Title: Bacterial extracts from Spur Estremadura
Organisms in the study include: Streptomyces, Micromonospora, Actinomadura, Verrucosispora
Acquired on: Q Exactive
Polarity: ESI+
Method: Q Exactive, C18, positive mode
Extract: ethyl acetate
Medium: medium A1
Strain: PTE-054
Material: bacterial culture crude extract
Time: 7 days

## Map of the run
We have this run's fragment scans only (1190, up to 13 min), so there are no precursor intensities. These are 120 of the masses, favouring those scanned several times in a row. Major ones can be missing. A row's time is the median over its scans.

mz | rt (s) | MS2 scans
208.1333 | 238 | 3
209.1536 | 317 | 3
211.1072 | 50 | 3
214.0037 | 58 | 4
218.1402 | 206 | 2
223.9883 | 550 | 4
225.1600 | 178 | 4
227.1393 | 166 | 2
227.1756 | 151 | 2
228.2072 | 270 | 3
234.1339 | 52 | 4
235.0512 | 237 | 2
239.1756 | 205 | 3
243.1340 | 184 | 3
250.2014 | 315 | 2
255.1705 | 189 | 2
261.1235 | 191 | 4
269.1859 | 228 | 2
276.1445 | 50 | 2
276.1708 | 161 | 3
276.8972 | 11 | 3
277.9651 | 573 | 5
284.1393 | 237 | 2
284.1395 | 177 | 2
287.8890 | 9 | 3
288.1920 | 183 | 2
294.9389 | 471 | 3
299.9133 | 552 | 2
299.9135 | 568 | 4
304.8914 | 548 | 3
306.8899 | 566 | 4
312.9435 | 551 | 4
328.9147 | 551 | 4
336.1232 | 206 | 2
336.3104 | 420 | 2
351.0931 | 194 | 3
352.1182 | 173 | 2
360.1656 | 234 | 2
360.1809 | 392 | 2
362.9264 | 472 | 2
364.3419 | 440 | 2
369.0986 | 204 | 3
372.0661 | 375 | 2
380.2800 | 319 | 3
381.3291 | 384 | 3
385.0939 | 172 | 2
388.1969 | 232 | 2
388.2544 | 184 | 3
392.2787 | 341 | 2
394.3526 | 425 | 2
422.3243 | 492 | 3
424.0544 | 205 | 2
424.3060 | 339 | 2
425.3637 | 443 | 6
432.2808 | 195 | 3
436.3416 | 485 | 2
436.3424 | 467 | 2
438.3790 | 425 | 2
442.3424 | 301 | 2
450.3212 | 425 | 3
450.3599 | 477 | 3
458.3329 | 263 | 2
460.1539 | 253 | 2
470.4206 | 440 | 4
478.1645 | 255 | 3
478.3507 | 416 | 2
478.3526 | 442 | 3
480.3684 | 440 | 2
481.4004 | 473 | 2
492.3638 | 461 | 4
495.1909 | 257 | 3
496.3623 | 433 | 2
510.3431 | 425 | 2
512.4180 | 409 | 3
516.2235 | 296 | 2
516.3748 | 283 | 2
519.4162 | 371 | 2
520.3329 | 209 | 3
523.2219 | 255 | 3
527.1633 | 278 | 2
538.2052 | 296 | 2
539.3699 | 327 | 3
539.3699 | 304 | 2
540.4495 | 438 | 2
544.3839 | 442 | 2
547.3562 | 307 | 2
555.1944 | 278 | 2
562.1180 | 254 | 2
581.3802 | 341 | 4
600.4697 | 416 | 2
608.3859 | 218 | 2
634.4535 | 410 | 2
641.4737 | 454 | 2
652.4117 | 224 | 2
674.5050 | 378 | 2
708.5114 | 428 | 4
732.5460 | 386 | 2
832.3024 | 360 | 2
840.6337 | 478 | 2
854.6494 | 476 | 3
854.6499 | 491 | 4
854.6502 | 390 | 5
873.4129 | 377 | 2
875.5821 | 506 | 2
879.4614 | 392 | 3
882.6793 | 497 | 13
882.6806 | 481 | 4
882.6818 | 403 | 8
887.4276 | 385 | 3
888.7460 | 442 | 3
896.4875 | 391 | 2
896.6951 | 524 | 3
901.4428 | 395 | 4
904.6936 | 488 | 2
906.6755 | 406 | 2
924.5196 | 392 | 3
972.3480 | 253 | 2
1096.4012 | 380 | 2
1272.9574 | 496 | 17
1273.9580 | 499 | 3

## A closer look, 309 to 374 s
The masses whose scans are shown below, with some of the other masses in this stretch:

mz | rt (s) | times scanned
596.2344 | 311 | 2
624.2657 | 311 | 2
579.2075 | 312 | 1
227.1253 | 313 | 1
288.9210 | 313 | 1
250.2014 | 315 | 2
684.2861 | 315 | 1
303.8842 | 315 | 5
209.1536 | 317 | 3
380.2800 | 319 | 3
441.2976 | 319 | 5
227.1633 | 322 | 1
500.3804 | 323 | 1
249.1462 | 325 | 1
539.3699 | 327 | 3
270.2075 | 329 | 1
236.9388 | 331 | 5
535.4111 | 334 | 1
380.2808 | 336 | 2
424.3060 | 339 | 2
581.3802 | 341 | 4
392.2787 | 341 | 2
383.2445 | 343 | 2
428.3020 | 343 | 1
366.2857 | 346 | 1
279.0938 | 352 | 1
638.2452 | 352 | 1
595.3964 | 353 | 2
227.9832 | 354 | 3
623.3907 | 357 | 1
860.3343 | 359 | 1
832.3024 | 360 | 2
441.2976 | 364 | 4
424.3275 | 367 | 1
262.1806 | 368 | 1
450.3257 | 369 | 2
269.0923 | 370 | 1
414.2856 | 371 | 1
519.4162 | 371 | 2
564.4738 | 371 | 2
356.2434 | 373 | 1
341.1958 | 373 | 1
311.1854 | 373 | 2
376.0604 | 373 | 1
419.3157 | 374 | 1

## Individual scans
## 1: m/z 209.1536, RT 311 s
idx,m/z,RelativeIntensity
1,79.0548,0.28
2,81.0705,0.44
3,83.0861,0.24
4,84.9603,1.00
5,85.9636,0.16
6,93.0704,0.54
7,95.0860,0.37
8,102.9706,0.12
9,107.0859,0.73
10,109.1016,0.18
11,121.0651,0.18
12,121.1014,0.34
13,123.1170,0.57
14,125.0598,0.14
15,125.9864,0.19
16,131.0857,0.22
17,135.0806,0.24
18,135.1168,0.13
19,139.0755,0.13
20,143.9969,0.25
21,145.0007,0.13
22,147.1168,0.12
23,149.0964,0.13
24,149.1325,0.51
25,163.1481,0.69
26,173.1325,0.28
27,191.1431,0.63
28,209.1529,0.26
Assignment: Composition C13H21O2+; not identified further.
Peaks: 79.0548 = C6H7+; 81.0705 = C6H9+; 83.0861 = C6H11+; 93.0704 = C7H9+; 95.0860 = C7H11+; 107.0859 = C8H11+; 109.1016 = C8H13+; 121.0651 = C8H9O+; 121.1014 = C9H13+; 123.1170 = C9H15+; 125.0598 = C7H9O2+; 131.0857 = C10H11+; 135.0806 = C9H11O+; 135.1168 = C10H15+; 139.0755 = C8H11O2+; 147.1168 = C11H15+; 149.0964 = C10H13O+; 149.1325 = C11H17+; 163.1481 = C12H19+; 173.1325 = C13H17+; 191.1431 = C13H19O+; 209.1529 = C13H21O2+ (precursor)

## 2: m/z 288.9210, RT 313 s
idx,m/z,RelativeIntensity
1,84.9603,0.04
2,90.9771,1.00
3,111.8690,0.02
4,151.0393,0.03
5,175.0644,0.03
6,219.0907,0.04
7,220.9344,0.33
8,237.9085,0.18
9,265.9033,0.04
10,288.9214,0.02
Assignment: Reads as inorganic or metal-containing ion.

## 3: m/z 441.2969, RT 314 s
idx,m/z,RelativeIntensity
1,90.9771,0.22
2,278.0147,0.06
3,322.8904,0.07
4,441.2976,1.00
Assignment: Composition C26H42NaO4+; not identified further. This ion alone may not settle the call.

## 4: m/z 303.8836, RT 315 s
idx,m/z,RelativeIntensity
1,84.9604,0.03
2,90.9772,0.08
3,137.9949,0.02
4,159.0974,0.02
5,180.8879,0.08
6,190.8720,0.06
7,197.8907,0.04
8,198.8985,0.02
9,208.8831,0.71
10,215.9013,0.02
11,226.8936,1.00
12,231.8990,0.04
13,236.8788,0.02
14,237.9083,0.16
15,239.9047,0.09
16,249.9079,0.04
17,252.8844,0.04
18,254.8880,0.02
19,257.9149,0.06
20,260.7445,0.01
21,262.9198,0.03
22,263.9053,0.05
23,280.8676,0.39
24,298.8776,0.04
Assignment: Reads as inorganic or metal-containing ion.

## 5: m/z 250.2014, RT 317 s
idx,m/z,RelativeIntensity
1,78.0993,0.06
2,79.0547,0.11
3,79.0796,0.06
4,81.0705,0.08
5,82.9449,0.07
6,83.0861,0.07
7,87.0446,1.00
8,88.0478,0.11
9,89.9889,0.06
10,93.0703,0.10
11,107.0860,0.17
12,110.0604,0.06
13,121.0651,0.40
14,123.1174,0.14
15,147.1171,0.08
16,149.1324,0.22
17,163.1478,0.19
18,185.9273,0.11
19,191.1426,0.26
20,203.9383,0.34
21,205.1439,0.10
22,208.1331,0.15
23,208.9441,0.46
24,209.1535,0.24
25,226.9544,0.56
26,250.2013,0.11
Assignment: Best ion formula, uncertain: C12H28NO4+. A better scan would help confirm this.

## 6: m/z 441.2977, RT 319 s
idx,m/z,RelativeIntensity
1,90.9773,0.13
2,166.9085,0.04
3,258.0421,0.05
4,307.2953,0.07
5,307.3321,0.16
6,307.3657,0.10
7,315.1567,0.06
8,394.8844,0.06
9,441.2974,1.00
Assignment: Best ion formula, uncertain: C26H42NaO4+. A better scan would help confirm this.

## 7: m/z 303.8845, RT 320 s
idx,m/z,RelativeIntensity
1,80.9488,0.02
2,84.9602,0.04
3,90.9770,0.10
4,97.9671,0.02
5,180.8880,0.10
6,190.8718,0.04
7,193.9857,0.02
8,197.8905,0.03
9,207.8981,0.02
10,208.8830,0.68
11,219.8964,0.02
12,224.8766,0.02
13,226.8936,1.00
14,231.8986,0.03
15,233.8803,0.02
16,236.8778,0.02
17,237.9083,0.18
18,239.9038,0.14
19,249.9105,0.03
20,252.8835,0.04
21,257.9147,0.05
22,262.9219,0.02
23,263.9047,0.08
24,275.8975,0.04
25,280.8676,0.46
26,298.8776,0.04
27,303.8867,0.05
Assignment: Reads as inorganic or metal-containing ion.

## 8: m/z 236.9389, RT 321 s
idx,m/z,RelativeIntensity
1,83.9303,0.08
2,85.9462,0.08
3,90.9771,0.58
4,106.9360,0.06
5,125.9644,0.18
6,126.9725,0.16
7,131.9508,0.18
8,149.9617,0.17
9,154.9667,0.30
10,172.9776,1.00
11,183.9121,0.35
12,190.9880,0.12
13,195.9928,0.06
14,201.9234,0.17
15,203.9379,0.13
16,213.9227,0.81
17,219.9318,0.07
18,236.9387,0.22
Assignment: Reads as inorganic or metal-containing ion.

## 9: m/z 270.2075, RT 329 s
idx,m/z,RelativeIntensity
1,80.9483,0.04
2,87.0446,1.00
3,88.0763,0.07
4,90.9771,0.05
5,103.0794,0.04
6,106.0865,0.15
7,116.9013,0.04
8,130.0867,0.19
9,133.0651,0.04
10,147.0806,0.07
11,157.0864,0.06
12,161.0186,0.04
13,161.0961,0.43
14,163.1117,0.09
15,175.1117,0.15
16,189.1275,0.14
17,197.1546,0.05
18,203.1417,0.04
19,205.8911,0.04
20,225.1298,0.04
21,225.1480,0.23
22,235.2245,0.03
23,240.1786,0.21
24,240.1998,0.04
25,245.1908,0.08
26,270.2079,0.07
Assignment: Best ion formula, uncertain: C15H28NO3+. A better scan would help confirm this.
Peaks: 87.0446 = C4H7O2+; 88.0763 = C4H10NO+; 106.0865 = C4H12NO2+; 130.0867 = C6H12NO2+; 133.0651 = C9H9O+; 147.0806 = C10H11O+; 157.0864 = C8H13O3+; 175.1117 = C12H15O+; 189.1275 = C13H17O+; 197.1546 = C12H21O2+; 225.1480 = C13H21O3+; 270.2079 = C15H28NO3+ (precursor)

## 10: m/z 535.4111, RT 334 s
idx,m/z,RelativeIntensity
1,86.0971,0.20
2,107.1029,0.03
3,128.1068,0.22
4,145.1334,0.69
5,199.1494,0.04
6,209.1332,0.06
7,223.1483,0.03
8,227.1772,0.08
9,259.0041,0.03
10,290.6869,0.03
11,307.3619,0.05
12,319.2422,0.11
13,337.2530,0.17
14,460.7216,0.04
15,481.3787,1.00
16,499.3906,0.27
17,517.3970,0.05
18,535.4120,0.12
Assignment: C31H55N2O5+; most likely C31H54N2O5 as [M+H]+. No structure assigned.
Chance of each structure for C31H54N2O5 [M+H]+: N-acetyl-cadaverine-CA, CC(=O)NCCCCCNC(=O)CCC(C)C1CCC2C3C(O)CC4CC(O)CCC4(C)C3CC(O)C12C (in silico) 0.10; none of these 0.90
Peaks: 86.0971 = C5H12N+; 128.1068 = C7H14NO+; 145.1334 = C7H17N2O+; 209.1332 = C16H17+; 481.3787 = C31H49N2O2+; 499.3906 = C31H51N2O3+; 535.4120 = C31H55N2O5+ (precursor)

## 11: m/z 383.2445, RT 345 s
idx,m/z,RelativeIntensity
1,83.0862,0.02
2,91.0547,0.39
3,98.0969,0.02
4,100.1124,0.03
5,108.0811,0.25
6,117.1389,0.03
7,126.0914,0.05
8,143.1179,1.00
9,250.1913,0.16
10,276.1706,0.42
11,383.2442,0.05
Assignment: Composition C22H31N4O2+; not identified further. Likely class: Benzene and substituted derivatives.
Peaks: 91.0547 = C7H7+; 108.0811 = C7H10N+; 126.0914 = C7H12NO+; 143.1179 = C7H15N2O+; 250.1913 = C14H24N3O+; 276.1706 = C15H22N3O2+; 383.2442 = C22H31N4O2+ (precursor)

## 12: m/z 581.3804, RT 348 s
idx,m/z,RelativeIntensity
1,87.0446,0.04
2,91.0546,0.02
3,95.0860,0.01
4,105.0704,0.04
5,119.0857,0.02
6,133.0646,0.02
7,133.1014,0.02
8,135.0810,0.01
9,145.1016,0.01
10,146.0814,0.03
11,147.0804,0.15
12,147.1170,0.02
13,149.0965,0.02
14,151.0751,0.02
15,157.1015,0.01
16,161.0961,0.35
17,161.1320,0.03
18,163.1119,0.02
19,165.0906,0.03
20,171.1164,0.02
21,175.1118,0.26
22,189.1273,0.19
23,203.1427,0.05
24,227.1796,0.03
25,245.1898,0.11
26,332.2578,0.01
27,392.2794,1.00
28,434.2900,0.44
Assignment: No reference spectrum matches. Ranked ion formulas (unconfirmed): C31H53N2O8+, score 0.76. If C31H53N2O8+: assigned product ions: 434.2900 C25H40NO5+, 392.2794 C23H38NO4+, 245.1898 C17H25O+, 203.1427 C14H19O+, 189.1273 C13H17O+, 175.1118 C12H15O+, 161.0961 C11H13O+, 147.0804 C10H11O+, 87.0446 C4H7O2+.

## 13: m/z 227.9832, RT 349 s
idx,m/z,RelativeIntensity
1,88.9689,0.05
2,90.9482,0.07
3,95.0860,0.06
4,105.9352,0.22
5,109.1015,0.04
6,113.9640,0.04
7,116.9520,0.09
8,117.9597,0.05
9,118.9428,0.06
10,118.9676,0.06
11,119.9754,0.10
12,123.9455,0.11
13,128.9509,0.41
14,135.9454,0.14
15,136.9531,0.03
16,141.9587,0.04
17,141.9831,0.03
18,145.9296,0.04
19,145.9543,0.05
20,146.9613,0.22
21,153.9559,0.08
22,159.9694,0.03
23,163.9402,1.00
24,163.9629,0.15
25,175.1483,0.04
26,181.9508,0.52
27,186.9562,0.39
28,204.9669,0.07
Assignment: Reads as inorganic or metal-containing ion.

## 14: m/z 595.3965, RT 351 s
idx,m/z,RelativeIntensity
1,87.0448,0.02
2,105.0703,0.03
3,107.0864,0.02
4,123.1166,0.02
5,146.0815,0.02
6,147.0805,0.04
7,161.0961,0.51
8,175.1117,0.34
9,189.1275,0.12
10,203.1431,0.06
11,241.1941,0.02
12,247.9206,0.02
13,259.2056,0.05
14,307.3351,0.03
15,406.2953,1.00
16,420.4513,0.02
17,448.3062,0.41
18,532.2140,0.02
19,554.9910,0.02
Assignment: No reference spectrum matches. Ranked ion formulas (unconfirmed): C32H55N2O8+, score 0.46.

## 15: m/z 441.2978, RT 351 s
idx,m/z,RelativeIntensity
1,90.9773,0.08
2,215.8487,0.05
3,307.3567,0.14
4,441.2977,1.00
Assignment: Best ion formula, uncertain: C26H42NaO4+. A better scan would help confirm this.

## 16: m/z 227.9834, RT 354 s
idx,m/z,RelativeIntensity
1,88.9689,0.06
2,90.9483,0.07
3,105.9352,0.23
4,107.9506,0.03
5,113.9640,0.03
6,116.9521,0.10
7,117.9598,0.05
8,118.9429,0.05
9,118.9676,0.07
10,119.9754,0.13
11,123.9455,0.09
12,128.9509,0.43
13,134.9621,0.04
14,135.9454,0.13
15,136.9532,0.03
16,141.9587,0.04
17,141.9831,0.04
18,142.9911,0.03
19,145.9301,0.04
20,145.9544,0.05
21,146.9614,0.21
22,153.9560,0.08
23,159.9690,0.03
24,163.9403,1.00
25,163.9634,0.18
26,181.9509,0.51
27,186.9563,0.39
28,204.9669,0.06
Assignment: Reads as inorganic or metal-containing ion.

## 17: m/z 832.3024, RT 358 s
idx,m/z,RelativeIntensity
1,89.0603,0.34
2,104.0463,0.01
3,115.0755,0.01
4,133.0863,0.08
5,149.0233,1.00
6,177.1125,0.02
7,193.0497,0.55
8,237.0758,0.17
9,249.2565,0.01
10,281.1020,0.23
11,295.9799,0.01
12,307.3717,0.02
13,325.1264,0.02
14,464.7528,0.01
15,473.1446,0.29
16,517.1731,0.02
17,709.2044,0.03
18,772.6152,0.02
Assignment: C40H50NO18+; most likely C40H46O18 as [M+NH4]+. No structure assigned.
Chance of each structure for C40H46O18 [M+NH4]+: O=C(OCCOCCO)c1ccc(C(=O)OCCOCCOC(=O)c2ccc(C(=O)OCCOCCOC(=O)c3ccc(C(=O)OCCOCCO)cc3)cc2)cc1 0.10; O=C(OCCOCCO)c1ccccc1C(=O)OCCOCCOC(=O)c1ccccc1C(=O)OCCOCCOC(=O)c1ccccc1C(=O)OCCOCCO (in silico) 0.06; O=C(OCCOCCOCCO)c1ccccc1C(=O)OCCOC(=O)c1ccccc1C(=O)OCCOC(=O)c1ccccc1C(=O)OCCOCCOCCO (in silico) 0.03; none of these 0.81
Peaks: 89.0603 = C4H9O2+; 133.0863 = C6H13O3+; 149.0233 = C8H5O3+; 193.0497 = C10H9O4+; 237.0758 = C12H13O5+; 281.1020 = C14H17O6+; 473.1446 = C24H25O10+

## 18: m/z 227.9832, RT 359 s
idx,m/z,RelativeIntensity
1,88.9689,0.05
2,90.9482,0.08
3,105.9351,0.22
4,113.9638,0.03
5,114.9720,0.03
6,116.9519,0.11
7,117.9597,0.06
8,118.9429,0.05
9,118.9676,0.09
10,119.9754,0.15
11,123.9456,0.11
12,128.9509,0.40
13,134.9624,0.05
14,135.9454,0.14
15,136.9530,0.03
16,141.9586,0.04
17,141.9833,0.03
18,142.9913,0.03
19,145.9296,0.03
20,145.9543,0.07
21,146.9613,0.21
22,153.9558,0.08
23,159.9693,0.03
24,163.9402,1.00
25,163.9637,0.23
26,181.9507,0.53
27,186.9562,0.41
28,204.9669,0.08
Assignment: Reads as inorganic or metal-containing ion.

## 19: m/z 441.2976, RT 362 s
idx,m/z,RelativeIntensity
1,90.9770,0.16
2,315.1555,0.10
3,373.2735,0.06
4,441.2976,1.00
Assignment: C26H42NaO4+; most likely C26H42O4 as [M+Na]+. No structure assigned.

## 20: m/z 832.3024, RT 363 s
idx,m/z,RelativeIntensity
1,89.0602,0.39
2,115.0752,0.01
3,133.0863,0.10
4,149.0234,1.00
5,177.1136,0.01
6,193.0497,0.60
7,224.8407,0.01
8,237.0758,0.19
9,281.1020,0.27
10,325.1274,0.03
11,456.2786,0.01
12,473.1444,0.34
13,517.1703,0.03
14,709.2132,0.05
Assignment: C40H50NO18+; most likely C40H46O18 as [M+NH4]+. No structure assigned.
Chance of each structure for C40H46O18 [M+NH4]+: O=C(OCCOCCO)c1ccc(C(=O)OCCOCCOC(=O)c2ccc(C(=O)OCCOCCOC(=O)c3ccc(C(=O)OCCOCCO)cc3)cc2)cc1 0.10; O=C(OCCOCCO)c1ccccc1C(=O)OCCOCCOC(=O)c1ccccc1C(=O)OCCOCCOC(=O)c1ccccc1C(=O)OCCOCCO (in silico) 0.06; O=C(OCCOCCOCCO)c1ccccc1C(=O)OCCOC(=O)c1ccccc1C(=O)OCCOC(=O)c1ccccc1C(=O)OCCOCCOCCO (in silico) 0.03; none of these 0.81
Peaks: 89.0602 = C4H9O2+; 133.0863 = C6H13O3+; 149.0234 = C8H5O3+; 193.0497 = C10H9O4+; 237.0758 = C12H13O5+; 281.1020 = C14H17O6+; 473.1444 = C24H25O10+

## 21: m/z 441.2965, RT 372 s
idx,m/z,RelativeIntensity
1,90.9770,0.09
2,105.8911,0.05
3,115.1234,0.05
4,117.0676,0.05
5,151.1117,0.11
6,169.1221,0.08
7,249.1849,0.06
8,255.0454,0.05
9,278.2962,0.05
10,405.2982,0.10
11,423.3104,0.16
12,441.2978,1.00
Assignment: Best ion formula, uncertain: C26H42NaO4+. A better scan would help confirm this.

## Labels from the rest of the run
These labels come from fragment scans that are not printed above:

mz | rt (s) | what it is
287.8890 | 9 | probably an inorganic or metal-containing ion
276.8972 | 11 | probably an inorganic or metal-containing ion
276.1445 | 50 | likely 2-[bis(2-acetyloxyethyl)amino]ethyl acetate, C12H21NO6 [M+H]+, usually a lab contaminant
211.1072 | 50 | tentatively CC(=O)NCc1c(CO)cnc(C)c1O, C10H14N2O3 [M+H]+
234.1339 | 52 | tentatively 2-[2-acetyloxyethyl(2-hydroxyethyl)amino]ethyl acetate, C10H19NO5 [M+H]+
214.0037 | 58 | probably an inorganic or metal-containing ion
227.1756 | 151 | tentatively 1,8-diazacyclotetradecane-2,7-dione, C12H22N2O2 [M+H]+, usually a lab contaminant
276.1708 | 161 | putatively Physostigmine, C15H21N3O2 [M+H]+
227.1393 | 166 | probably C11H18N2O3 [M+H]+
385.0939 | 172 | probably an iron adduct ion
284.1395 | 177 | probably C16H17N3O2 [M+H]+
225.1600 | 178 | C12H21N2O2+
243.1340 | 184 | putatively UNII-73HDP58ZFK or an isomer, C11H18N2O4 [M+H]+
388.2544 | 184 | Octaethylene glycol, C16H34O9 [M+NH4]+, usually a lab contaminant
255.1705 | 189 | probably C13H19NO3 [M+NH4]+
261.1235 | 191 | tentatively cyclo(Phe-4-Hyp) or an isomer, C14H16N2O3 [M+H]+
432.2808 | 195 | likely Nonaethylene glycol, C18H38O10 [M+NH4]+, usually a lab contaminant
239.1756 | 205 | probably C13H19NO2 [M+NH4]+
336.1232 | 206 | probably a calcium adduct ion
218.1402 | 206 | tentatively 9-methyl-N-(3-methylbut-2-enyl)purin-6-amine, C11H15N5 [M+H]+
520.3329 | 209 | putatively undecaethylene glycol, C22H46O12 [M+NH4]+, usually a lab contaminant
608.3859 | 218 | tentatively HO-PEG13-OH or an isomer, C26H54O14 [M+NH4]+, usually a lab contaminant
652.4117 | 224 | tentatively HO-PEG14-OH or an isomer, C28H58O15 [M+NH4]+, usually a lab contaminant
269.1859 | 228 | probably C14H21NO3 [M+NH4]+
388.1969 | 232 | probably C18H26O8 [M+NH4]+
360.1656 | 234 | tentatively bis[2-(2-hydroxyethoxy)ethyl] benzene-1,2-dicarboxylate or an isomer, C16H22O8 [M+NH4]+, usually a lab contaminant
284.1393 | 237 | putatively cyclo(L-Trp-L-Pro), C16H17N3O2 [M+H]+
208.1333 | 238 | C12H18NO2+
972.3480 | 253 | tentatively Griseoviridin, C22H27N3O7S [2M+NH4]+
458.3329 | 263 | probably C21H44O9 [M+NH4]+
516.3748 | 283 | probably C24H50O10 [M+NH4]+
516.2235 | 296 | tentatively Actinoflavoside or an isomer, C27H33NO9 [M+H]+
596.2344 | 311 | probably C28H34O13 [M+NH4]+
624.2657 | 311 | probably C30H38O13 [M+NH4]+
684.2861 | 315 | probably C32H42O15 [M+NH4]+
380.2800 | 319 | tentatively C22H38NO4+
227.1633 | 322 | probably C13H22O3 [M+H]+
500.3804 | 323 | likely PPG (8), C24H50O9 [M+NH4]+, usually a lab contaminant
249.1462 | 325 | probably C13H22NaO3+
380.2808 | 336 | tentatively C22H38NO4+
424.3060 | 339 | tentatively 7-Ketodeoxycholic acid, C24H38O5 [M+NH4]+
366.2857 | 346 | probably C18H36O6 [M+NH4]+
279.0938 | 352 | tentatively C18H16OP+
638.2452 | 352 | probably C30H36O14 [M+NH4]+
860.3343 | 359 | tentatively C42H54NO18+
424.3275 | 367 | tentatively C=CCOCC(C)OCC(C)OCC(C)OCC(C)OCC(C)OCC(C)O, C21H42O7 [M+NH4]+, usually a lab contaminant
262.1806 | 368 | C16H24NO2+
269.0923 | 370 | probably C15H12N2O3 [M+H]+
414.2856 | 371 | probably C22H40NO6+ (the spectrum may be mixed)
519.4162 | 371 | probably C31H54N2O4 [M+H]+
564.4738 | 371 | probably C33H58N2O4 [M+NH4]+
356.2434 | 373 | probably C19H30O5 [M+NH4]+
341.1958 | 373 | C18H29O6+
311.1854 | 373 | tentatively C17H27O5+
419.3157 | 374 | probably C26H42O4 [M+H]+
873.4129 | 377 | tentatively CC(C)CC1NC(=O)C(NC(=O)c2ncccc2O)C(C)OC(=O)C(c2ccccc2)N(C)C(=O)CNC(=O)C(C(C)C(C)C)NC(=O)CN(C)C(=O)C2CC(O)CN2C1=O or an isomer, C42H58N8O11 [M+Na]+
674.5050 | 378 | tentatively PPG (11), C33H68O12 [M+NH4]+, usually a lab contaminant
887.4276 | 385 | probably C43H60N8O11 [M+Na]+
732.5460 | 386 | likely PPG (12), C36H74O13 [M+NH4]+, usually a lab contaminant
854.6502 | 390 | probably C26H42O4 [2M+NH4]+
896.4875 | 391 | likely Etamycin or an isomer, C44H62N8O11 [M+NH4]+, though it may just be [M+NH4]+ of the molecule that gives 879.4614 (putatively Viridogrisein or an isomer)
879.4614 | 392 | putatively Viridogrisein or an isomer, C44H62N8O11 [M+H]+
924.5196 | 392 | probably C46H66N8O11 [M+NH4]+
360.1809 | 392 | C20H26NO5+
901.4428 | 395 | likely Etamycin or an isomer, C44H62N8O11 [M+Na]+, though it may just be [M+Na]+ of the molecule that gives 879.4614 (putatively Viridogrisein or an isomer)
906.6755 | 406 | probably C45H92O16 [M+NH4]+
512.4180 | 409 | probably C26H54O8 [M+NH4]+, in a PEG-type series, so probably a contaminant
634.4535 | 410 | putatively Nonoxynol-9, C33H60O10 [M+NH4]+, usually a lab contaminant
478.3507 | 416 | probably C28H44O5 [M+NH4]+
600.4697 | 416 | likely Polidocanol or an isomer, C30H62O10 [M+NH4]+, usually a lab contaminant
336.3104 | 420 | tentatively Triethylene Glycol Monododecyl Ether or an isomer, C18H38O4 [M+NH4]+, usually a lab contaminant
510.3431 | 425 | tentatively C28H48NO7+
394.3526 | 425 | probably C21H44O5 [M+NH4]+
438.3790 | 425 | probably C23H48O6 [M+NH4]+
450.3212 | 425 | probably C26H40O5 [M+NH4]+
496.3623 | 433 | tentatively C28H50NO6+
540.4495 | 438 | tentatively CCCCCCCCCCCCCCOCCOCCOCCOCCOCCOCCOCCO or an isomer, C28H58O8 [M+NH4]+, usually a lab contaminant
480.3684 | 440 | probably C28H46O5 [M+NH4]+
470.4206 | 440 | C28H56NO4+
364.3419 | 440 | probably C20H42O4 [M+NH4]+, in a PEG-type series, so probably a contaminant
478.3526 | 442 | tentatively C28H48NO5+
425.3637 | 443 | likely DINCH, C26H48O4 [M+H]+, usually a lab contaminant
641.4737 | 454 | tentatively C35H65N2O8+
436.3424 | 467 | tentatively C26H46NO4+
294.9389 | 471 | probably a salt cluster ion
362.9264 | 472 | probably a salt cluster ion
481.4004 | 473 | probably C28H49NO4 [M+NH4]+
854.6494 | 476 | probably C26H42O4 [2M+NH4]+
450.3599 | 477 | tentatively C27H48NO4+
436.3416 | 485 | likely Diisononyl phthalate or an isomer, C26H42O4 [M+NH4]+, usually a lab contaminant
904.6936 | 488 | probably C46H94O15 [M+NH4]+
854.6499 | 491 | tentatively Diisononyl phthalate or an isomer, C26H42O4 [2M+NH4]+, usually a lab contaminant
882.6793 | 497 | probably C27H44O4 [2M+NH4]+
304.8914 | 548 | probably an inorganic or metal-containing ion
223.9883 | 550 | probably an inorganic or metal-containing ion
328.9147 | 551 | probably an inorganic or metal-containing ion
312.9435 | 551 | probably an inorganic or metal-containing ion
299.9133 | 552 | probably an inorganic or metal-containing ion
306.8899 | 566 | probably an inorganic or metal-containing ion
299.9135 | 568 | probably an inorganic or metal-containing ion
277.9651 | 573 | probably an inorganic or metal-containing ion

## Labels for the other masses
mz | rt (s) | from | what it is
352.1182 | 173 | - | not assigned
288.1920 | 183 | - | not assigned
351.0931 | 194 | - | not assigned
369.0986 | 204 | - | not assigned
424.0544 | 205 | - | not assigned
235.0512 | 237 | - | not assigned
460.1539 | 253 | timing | probably [M+H-H2O]+ of the molecule that gives 972.3480 (tentatively Griseoviridin)
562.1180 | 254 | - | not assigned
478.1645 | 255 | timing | probably [M+H]+ of the molecule that gives 972.3480 (tentatively Griseoviridin)
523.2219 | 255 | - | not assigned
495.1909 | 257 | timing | probably [M+NH4]+ of the molecule that gives 972.3480 (tentatively Griseoviridin)
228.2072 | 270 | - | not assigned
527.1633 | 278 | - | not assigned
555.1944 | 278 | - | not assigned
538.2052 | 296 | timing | probably [M+Na]+ of the molecule that gives 516.2235 (tentatively Actinoflavoside or an isomer)
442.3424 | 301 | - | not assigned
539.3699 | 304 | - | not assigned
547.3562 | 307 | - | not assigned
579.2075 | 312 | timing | probably [M+H]+ of the molecule that gives 596.2344 (C28H34O13)
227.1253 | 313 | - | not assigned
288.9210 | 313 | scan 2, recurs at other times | probably an inorganic or metal-containing ion (perhaps background, or a peak's tail)
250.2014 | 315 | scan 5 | tentatively C12H28NO4+
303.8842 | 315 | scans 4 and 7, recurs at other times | probably an inorganic or metal-containing ion (perhaps background, or a peak's tail)
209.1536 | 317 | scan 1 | C13H21O2+
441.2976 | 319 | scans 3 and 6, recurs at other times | probably C26H42NaO4+ (perhaps background, or a peak's tail)
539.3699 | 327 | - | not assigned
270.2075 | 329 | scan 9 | tentatively C15H28NO3+
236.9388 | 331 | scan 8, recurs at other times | probably an inorganic or metal-containing ion (perhaps background, or a peak's tail)
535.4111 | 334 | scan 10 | probably C31H54N2O5 [M+H]+
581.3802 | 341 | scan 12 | not assigned
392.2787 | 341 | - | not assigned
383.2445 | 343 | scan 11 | C22H31N4O2+
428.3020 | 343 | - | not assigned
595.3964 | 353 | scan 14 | not assigned
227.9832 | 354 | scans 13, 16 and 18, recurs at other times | probably an inorganic or metal-containing ion (perhaps background, or a peak's tail)
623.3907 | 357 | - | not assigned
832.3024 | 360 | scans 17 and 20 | probably C40H46O18 [M+NH4]+
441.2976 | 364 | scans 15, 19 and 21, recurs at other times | probably C26H42O4 [M+Na]+ (perhaps background, or a peak's tail)
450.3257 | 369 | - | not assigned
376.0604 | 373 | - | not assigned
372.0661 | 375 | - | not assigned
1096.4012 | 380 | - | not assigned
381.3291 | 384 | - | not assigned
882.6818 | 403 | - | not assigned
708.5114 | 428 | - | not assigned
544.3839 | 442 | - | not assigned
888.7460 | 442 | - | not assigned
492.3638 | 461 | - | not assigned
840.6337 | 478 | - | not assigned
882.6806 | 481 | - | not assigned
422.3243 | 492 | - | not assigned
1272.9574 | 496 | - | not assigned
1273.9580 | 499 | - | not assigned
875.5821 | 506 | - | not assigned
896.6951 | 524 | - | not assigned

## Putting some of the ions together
- At 253 s, 4 masses probably come from one molecule, tentatively Griseoviridin (C22H27N3O7S): 972.3480 [2M+NH4]+, 478.1645 [M+H]+, 495.1909 [M+NH4]+ and 460.1539 [M+H-H2O]+.
- At 296 s, 2 masses probably come from one molecule, tentatively Actinoflavoside or an isomer (C27H33NO9): 516.2235 [M+H]+ and 538.2052 [M+Na]+.
- At 311 s, 2 masses probably come from one molecule, C28H34O13: 596.2344 [M+NH4]+ and 579.2075 [M+H]+.